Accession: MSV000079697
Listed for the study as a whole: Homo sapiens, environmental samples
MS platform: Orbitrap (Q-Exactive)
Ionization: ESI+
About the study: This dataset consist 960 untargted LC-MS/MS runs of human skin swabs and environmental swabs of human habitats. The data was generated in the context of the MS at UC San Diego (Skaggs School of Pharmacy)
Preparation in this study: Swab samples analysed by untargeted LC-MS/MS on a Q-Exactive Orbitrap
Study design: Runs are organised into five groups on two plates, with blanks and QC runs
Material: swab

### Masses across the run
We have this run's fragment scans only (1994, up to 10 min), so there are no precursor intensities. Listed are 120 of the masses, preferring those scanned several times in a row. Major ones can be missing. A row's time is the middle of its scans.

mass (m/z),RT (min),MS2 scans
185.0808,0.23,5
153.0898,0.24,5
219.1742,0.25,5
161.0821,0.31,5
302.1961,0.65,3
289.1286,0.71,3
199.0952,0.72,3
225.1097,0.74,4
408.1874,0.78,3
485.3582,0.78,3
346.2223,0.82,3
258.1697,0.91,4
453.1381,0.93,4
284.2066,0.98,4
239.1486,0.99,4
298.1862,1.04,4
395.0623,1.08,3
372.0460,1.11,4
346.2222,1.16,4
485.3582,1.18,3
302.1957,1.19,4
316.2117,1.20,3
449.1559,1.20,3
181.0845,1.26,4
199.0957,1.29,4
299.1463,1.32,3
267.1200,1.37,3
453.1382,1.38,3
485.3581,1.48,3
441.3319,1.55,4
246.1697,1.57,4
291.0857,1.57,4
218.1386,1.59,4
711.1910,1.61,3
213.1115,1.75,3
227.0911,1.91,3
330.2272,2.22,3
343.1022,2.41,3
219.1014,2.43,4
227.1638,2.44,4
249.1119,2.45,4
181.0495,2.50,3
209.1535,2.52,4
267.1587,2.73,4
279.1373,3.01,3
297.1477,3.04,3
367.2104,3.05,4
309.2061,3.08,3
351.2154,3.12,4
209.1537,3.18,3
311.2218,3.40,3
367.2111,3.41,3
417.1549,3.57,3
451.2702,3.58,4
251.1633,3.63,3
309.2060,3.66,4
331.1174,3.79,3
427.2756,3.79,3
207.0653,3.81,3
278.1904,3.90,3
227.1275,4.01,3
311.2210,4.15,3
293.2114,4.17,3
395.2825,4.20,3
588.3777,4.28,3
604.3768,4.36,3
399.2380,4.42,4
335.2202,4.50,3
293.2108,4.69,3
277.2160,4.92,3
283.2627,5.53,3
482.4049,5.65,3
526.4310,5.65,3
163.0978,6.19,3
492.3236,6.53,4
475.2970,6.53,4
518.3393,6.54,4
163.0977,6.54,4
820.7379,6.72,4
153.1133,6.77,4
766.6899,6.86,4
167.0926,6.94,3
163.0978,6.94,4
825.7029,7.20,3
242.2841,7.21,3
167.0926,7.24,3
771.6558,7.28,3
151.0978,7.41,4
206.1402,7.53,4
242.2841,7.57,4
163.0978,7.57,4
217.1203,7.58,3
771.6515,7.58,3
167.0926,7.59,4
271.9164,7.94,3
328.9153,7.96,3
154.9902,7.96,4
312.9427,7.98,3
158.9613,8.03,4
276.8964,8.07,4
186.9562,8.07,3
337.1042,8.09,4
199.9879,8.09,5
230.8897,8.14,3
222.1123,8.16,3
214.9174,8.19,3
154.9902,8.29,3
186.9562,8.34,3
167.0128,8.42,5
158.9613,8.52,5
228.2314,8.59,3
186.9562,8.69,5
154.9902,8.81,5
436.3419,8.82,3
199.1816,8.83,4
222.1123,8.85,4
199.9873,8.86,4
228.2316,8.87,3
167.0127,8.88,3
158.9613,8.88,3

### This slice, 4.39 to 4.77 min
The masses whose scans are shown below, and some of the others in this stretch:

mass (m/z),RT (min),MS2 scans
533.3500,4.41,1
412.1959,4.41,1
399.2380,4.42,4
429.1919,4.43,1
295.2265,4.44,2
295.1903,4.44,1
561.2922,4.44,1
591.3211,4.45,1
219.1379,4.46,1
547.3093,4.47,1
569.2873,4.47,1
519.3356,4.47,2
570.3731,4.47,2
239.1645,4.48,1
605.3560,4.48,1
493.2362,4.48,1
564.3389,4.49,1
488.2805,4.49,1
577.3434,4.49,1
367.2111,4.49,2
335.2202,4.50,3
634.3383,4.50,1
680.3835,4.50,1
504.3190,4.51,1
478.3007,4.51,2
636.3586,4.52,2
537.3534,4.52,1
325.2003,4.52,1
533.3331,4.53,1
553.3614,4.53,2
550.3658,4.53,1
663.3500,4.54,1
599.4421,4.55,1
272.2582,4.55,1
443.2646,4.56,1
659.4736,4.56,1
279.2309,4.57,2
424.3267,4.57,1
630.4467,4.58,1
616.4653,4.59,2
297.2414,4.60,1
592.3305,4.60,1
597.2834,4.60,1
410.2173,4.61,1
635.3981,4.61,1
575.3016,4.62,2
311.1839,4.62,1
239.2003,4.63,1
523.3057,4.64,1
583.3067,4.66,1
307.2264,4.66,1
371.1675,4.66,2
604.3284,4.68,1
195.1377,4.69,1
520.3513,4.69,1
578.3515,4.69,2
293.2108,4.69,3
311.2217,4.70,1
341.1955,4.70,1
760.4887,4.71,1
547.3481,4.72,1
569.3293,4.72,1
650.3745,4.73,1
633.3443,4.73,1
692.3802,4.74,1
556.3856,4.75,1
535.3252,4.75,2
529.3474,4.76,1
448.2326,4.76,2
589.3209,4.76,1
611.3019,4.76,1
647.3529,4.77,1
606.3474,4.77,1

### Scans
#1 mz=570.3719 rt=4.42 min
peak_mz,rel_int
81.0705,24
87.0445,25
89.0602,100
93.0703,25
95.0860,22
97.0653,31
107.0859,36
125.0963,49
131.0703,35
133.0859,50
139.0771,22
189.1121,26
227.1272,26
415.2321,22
Fragments with one fitting formula: 107.0859 C8H11+, 97.0653 C6H9O+, 95.0860 C7H11+, 93.0703 C7H9+, 89.0602 C4H9O2+, 87.0445 C4H7O2+, 81.0705 C6H9+. Commonly read as 89.0602 (polyethylene glycol unit), though other structures fit. No formula scored well. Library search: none.

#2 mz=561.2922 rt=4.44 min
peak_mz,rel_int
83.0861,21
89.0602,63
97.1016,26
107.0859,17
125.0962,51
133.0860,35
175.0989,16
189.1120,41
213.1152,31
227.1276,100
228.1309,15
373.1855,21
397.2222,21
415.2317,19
Tentative composition C27H45O12+. This scan alone may not settle the call.
Annotated peaks:
- 83.0861 = C6H11+
- 89.0602 = C4H9O2+
- 97.1016 = C7H13+
- 107.0859 = C8H11+
- 189.1120 = C9H17O4+
- 227.1276 = C12H19O4+
- 373.1855 = C18H29O8+
- 397.2222 = C21H33O7+
- 415.2317 = C21H35O8+

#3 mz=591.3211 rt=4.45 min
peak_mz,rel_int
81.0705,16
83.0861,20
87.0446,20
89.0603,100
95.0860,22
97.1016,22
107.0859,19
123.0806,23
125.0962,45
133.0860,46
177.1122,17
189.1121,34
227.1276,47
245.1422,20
Fragments with one fitting formula: 107.0859 C8H11+, 97.1016 C7H13+, 95.0860 C7H11+, 89.0603 C4H9O2+, 87.0446 C4H7O2+, 83.0861 C6H11+, 81.0705 C6H9+. Commonly read as 89.0603 (polyethylene glycol unit), though other structures fit. No formula scored well. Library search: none.

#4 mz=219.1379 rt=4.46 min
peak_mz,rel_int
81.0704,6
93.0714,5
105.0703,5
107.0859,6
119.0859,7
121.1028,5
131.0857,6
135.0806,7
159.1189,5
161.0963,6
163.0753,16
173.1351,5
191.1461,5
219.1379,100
Composition C14H19O2+; not identified further. This scan alone may not settle the call.

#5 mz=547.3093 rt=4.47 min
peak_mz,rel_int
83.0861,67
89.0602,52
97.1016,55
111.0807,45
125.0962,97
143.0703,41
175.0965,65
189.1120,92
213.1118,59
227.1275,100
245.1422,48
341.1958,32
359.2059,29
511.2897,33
Tentative composition C27H47O11+.
Annotated peaks:
- 83.0861 = C6H11+
- 89.0602 = C4H9O2+
- 97.1016 = C7H13+
- 111.0807 = C7H11O+
- 143.0703 = C7H11O3+
- 175.0965 = C8H15O4+
- 189.1120 = C9H17O4+
- 213.1118 = C11H17O4+
- 227.1275 = C12H19O4+
- 341.1958 = C18H29O6+
- 359.2059 = C18H31O7+
- 511.2897 = C27H43O9+ loss of 2 H2O

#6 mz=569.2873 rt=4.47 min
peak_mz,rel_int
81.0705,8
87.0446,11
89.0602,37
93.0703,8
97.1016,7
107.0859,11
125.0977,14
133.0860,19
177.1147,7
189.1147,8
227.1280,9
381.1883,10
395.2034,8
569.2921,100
Fragments with one fitting formula: 107.0859 C8H11+, 97.1016 C7H13+, 93.0703 C7H9+, 89.0602 C4H9O2+, 87.0446 C4H7O2+, 81.0705 C6H9+. Commonly read as 89.0602 (polyethylene glycol unit), though other structures fit. No formula scored well. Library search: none.

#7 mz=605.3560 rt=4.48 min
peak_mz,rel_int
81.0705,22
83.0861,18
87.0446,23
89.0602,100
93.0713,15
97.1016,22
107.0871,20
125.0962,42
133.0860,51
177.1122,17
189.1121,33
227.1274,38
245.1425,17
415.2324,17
C30H53O12+; most likely C30H52O12 as [M+H]+. No structure assigned.
Annotated peaks:
- 81.0705 = C6H9+
- 83.0861 = C6H11+
- 87.0446 = C4H7O2+
- 89.0602 = C4H9O2+
- 97.1016 = C7H13+
- 177.1122 = C8H17O4+
- 189.1121 = C9H17O4+
- 227.1274 = C12H19O4+
- 415.2324 = C21H35O8+

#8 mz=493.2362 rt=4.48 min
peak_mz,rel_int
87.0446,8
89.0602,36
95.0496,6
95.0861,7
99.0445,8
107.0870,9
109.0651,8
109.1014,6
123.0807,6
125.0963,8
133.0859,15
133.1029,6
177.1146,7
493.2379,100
Fragments with one fitting formula: 109.1014 C8H13+, 109.0651 C7H9O+, 99.0445 C5H7O2+, 95.0861 C7H11+, 95.0496 C6H7O+, 89.0602 C4H9O2+, 87.0446 C4H7O2+. Commonly read as 89.0602 (polyethylene glycol unit), though other structures fit. No formula scored well. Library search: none.

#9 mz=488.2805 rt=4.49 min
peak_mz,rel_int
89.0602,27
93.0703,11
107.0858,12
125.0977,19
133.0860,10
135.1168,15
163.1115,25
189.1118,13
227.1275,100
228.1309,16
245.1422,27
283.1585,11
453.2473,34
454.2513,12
Fragments with one fitting formula: 135.1168 C10H15+, 107.0858 C8H11+, 93.0703 C7H9+, 89.0602 C4H9O2+. Commonly read as 89.0602 (polyethylene glycol unit), though other structures fit. No formula scored well. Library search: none.

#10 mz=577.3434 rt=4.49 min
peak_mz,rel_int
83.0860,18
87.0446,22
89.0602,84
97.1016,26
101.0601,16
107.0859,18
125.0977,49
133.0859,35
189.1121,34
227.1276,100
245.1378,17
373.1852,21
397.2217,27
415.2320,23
Fragments with one fitting formula: 107.0859 C8H11+, 101.0601 C5H9O2+, 97.1016 C7H13+, 89.0602 C4H9O2+, 87.0446 C4H7O2+, 83.0860 C6H11+. Commonly read as 89.0602 (polyethylene glycol unit), though other structures fit. No formula scored well. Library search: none.

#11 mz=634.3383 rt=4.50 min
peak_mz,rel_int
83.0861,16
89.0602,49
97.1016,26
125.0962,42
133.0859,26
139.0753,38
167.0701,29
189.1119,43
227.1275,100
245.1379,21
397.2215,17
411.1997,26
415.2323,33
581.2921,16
Tentative composition C30H52NO13+.
Annotated peaks:
- 83.0861 = C6H11+
- 89.0602 = C4H9O2+
- 97.1016 = C7H13+
- 139.0753 = C8H11O2+
- 167.0701 = C9H11O3+
- 189.1119 = C9H17O4+
- 227.1275 = C12H19O4+
- 245.1379 = C12H21O5+
- 397.2215 = C21H33O7+
- 411.1997 = C21H31O8+
- 415.2323 = C21H35O8+

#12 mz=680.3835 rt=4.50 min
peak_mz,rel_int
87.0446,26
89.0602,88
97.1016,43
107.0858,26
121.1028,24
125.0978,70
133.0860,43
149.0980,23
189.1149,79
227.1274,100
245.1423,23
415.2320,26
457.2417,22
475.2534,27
Tentative composition C32H58NO14+.
Annotated peaks:
- 87.0446 = C4H7O2+
- 89.0602 = C4H9O2+
- 97.1016 = C7H13+
- 107.0858 = C8H11+
- 189.1149 = C12H15NO+•
- 227.1274 = C12H19O4+
- 245.1423 = C15H19NO2+•
- 415.2320 = C21H35O8+
- 457.2417 = C23H37O9+
- 475.2534 = C23H39O10+

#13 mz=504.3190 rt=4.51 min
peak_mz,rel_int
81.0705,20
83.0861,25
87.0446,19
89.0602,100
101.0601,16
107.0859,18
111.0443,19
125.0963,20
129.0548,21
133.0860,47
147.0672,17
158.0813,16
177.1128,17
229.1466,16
Fragments with one fitting formula: 129.0548 C6H9O3+, 111.0443 C6H7O2+, 107.0859 C8H11+, 101.0601 C5H9O2+, 89.0602 C4H9O2+, 87.0446 C4H7O2+, 83.0861 C6H11+, 81.0705 C6H9+. Commonly read as 89.0602 (polyethylene glycol unit), though other structures fit. No formula scored well. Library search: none.

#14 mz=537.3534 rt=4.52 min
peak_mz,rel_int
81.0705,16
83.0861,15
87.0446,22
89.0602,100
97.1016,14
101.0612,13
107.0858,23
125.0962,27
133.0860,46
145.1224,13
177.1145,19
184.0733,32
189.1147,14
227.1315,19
Fragments with one fitting formula: 107.0858 C8H11+, 97.1016 C7H13+, 89.0602 C4H9O2+, 87.0446 C4H7O2+, 83.0861 C6H11+, 81.0705 C6H9+. Commonly read as 89.0602 (polyethylene glycol unit), though other structures fit. Tentative formulas, best first: C29H49N2O7+ 0.35. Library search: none.

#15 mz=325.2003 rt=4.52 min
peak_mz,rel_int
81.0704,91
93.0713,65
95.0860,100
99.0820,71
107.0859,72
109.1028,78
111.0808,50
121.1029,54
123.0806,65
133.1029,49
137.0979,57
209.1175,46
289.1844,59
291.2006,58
Composition C18H29O5+; not identified further.

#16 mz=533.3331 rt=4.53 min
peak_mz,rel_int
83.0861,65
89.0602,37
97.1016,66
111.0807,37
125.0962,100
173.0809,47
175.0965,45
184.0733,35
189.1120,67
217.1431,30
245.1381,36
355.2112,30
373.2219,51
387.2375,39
Fragments with one fitting formula: 111.0807 C7H11O+, 97.1016 C7H13+, 89.0602 C4H9O2+, 83.0861 C6H11+. Commonly read as 89.0602 (polyethylene glycol unit), though other structures fit. Tentative formulas, best first: C28H45N4O6+ 0.12. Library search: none.

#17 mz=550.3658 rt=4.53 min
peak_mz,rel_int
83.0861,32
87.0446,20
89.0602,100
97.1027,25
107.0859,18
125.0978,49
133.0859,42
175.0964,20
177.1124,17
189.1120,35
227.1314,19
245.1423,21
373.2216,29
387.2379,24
Fragments with one fitting formula: 107.0859 C8H11+, 89.0602 C4H9O2+, 87.0446 C4H7O2+, 83.0861 C6H11+. Commonly read as 89.0602 (polyethylene glycol unit), though other structures fit. No formula scored well. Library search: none.

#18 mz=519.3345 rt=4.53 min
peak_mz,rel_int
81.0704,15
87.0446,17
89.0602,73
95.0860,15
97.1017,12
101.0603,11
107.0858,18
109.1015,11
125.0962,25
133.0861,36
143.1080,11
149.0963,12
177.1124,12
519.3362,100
Fragments with one fitting formula: 149.0963 C10H13O+, 109.1015 C8H13+, 107.0858 C8H11+, 101.0603 C5H9O2+, 97.1017 C7H13+, 95.0860 C7H11+, 89.0602 C4H9O2+, 87.0446 C4H7O2+, 81.0704 C6H9+. Commonly read as 89.0602 (polyethylene glycol unit), though other structures fit. Tentative formulas, best first: C27H51O7S+ 0.30. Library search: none.

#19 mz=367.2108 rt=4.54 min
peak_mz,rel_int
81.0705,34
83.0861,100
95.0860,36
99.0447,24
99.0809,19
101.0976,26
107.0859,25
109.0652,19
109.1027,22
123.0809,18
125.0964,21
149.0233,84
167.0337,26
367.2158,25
C20H31O6+; most likely C20H30O6 as [M+H]+. No structure assigned. This scan alone may not settle the call.
Annotated peaks:
- 81.0705 = C6H9+
- 83.0861 = C6H11+
- 95.0860 = C7H11+
- 99.0447 = C5H7O2+
- 99.0809 = C6H11O+
- 107.0859 = C8H11+
- 109.0652 = C7H9O+
- 149.0233 = C8H5O3+
- 167.0337 = C8H7O4+
- 367.2158 = C20H31O6+ (precursor)
Chance of each structure for C20H30O6 [M+H]+:
- bis(6-hydroxyhexyl) benzene-1,3-dicarboxylate, O=C(OCCCCCCO)c1cccc(C(=O)OCCCCCCO)c1: 0.11
- bis(6-hydroxyhexyl) benzene-1,4-dicarboxylate, O=C(OCCCCCCO)c1ccc(C(=O)OCCCCCCO)cc1: 0.06
- other: 0.83

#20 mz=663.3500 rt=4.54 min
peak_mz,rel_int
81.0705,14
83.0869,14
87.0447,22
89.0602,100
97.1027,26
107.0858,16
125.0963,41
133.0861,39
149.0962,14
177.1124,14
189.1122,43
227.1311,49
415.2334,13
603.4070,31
Fragments with one fitting formula: 107.0858 C8H11+, 89.0602 C4H9O2+, 87.0447 C4H7O2+, 81.0705 C6H9+. Commonly read as 89.0602 (polyethylene glycol unit), though other structures fit. No formula scored well. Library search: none.

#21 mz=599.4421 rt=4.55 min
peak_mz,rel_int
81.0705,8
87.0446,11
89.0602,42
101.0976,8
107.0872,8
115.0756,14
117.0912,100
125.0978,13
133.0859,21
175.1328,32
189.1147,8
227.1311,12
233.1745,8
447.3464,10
Fragments with one fitting formula: 117.0912 C6H13O2+, 115.0756 C6H11O2+, 89.0602 C4H9O2+, 87.0446 C4H7O2+, 81.0705 C6H9+. Commonly read as 89.0602 (polyethylene glycol unit), though other structures fit. No formula scored well. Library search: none.

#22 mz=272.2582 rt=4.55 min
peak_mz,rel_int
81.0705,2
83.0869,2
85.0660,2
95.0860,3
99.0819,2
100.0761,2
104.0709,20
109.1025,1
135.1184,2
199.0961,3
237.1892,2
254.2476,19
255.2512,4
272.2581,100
Composition C16H34NO2+; not identified further. This scan alone may not settle the call.
Annotated peaks:
- 81.0705 = C6H9+
- 95.0860 = C7H11+
- 100.0761 = C5H10NO+
- 104.0709 = C4H10NO2+
- 254.2476 = C16H32NO+ loss of H2O
- 272.2581 = C16H34NO2+ (precursor)

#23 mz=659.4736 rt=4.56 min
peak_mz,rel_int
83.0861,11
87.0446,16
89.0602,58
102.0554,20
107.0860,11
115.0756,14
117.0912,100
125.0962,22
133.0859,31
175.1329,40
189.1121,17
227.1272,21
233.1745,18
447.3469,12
Fragments with one fitting formula: 117.0912 C6H13O2+, 115.0756 C6H11O2+, 107.0860 C8H11+, 102.0554 C4H8NO2+, 89.0602 C4H9O2+, 87.0446 C4H7O2+, 83.0861 C6H11+. Commonly read as 89.0602 (polyethylene glycol unit), though other structures fit. No formula scored well. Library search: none.

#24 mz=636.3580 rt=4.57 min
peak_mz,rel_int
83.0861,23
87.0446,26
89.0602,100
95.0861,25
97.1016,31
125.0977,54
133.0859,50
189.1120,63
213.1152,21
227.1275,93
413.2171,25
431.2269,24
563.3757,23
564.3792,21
Tentative composition C30H54NO13+.
Annotated peaks:
- 83.0861 = C6H11+
- 87.0446 = C4H7O2+
- 89.0602 = C4H9O2+
- 95.0861 = C7H11+
- 97.1016 = C7H13+
- 189.1120 = C9H17O4+
- 213.1152 = C14H15NO+•
- 227.1275 = C12H19O4+
- 413.2171 = C21H33O8+
- 431.2269 = C21H35O9+

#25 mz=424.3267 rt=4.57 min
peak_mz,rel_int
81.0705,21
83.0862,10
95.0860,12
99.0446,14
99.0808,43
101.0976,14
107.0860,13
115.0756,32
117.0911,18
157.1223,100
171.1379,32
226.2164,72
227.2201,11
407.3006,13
Tentative composition C21H46NO7+.
Annotated peaks:
- 81.0705 = C6H9+
- 83.0862 = C6H11+
- 95.0860 = C7H11+
- 99.0446 = C5H7O2+
- 99.0808 = C6H11O+
- 107.0860 = C8H11+
- 115.0756 = C6H11O2+
- 117.0911 = C6H13O2+
- 157.1223 = C9H17O2+
- 171.1379 = C10H19O2+
- 226.2164 = C14H28NO+
- 407.3006 = C21H43O7+ loss of NH3

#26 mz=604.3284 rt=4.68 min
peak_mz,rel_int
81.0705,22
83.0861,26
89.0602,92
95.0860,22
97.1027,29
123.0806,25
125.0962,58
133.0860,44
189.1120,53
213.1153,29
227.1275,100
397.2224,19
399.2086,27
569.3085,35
Fragments with one fitting formula: 95.0860 C7H11+, 89.0602 C4H9O2+, 83.0861 C6H11+, 81.0705 C6H9+. Commonly read as 89.0602 (polyethylene glycol unit), though other structures fit. No formula scored well. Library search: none.

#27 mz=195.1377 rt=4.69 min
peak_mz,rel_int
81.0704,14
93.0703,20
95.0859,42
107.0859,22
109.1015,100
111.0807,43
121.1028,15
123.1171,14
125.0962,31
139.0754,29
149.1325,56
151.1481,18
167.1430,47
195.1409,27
C12H19O2+; most likely C12H18O2 as [M+H]+. No structure assigned.
Annotated peaks:
- 81.0704 = C6H9+
- 93.0703 = C7H9+
- 95.0859 = C7H11+
- 107.0859 = C8H11+ loss of C4H8O2
- 109.1015 = C8H13+ loss of C4H6O2
- 111.0807 = C7H11O+ loss of C5H8O
- 123.1171 = C9H15+ loss of C3H4O2
- 139.0754 = C8H11O2+ loss of C4H8
- 149.1325 = C11H17+ loss of CH2O2
- 151.1481 = C11H19+ loss of CO2
- 167.1430 = C11H19O+ loss of CO

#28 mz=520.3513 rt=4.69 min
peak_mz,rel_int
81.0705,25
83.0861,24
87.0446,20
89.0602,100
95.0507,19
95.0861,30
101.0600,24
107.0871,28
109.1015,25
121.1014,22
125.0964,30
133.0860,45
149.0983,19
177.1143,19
Fragments with one fitting formula: 121.1014 C9H13+, 109.1015 C8H13+, 101.0600 C5H9O2+, 95.0861 C7H11+, 89.0602 C4H9O2+, 87.0446 C4H7O2+, 83.0861 C6H11+, 81.0705 C6H9+. Commonly read as 89.0602 (polyethylene glycol unit), though other structures fit. No formula scored well. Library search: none.

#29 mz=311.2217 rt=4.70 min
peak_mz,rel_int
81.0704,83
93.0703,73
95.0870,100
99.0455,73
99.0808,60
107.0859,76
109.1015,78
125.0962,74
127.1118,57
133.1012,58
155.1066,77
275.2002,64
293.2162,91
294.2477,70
Composition C18H31O4+; not identified further. Likely class: Fatty Acyls.
Annotated peaks:
- 81.0704 = C6H9+
- 93.0703 = C7H9+
- 99.0808 = C6H11O+
- 107.0859 = C8H11+
- 109.1015 = C8H13+
- 127.1118 = C8H15O+
- 155.1066 = C9H15O2+
- 275.2002 = C18H27O2+ loss of 2 H2O

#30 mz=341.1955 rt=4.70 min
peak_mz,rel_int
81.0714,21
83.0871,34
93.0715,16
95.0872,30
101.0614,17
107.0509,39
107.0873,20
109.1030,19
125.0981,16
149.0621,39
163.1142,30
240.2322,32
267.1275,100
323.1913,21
Tentative composition C18H29O6+. This ion alone may not settle the call. Some main peaks are unassigned, so the spectrum may be mixed.

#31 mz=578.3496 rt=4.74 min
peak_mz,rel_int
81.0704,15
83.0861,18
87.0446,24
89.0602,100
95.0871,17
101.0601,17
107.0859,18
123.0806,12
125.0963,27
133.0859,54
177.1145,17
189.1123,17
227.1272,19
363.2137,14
Tentative composition C28H52NO11+.
Annotated peaks:
- 81.0704 = C6H9+
- 83.0861 = C6H11+
- 87.0446 = C4H7O2+
- 89.0602 = C4H9O2+
- 101.0601 = C5H9O2+
- 107.0859 = C8H11+
- 177.1145 = C11H15NO+•
- 189.1123 = C9H17O4+
- 227.1272 = C12H19O4+

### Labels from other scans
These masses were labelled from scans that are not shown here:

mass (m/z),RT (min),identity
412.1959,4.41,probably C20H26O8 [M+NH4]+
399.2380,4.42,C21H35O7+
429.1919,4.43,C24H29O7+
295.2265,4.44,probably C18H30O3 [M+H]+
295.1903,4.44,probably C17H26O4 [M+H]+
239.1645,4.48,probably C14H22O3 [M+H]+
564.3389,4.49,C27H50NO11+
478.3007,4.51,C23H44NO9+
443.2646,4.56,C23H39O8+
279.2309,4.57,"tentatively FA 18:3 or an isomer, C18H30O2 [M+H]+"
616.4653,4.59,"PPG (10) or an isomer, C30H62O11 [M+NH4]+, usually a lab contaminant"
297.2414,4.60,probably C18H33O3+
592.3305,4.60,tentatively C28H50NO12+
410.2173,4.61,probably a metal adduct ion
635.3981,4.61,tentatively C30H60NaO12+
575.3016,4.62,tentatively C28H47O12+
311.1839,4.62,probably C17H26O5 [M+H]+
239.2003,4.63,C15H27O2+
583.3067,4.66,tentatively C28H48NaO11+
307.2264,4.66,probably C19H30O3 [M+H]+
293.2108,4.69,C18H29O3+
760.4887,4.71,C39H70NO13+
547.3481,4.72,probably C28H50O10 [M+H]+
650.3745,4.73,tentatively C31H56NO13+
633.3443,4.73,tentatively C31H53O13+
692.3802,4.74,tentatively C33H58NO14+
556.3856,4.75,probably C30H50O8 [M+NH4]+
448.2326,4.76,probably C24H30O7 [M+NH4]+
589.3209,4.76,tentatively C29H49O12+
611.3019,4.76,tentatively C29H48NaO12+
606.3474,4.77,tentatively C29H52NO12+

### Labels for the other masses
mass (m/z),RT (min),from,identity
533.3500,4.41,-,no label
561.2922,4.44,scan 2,tentatively C27H45O12+
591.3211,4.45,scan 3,no label
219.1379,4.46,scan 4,probably C14H19O2+
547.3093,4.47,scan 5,tentatively C27H47O11+
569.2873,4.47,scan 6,no label
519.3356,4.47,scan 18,no label
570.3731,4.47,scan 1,no label
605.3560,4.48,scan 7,probably C30H52O12 [M+H]+
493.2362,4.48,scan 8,no label
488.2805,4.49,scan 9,no label
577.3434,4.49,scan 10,no label
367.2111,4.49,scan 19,probably C20H30O6 [M+H]+
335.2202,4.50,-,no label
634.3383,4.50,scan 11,tentatively C30H52NO13+
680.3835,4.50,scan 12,tentatively C32H58NO14+
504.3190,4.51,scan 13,no label
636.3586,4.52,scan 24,tentatively C30H54NO13+
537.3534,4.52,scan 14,no label
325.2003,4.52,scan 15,probably C18H29O5+
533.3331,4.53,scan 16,no label
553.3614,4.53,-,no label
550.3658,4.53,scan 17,no label
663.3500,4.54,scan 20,no label
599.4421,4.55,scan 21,no label
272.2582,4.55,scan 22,probably C16H34NO2+
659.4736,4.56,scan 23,no label
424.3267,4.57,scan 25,tentatively C21H46NO7+
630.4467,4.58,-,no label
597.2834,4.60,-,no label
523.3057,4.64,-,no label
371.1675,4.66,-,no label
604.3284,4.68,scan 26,no label
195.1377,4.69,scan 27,probably C12H18O2 [M+H]+
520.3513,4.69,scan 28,no label
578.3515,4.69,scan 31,tentatively C28H52NO11+
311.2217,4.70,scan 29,C18H31O4+
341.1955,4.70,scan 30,tentatively C18H29O6+ (the spectrum may be mixed)
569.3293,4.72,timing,probably [M+Na]+ of the molecule that gives 547.3481 (C28H50O10)
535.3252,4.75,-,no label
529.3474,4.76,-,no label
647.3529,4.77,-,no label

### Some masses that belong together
- At 4.72 min, 2 masses probably come from one molecule, C28H50O10: 547.3481 [M+H]+ and 569.3293 [M+Na]+.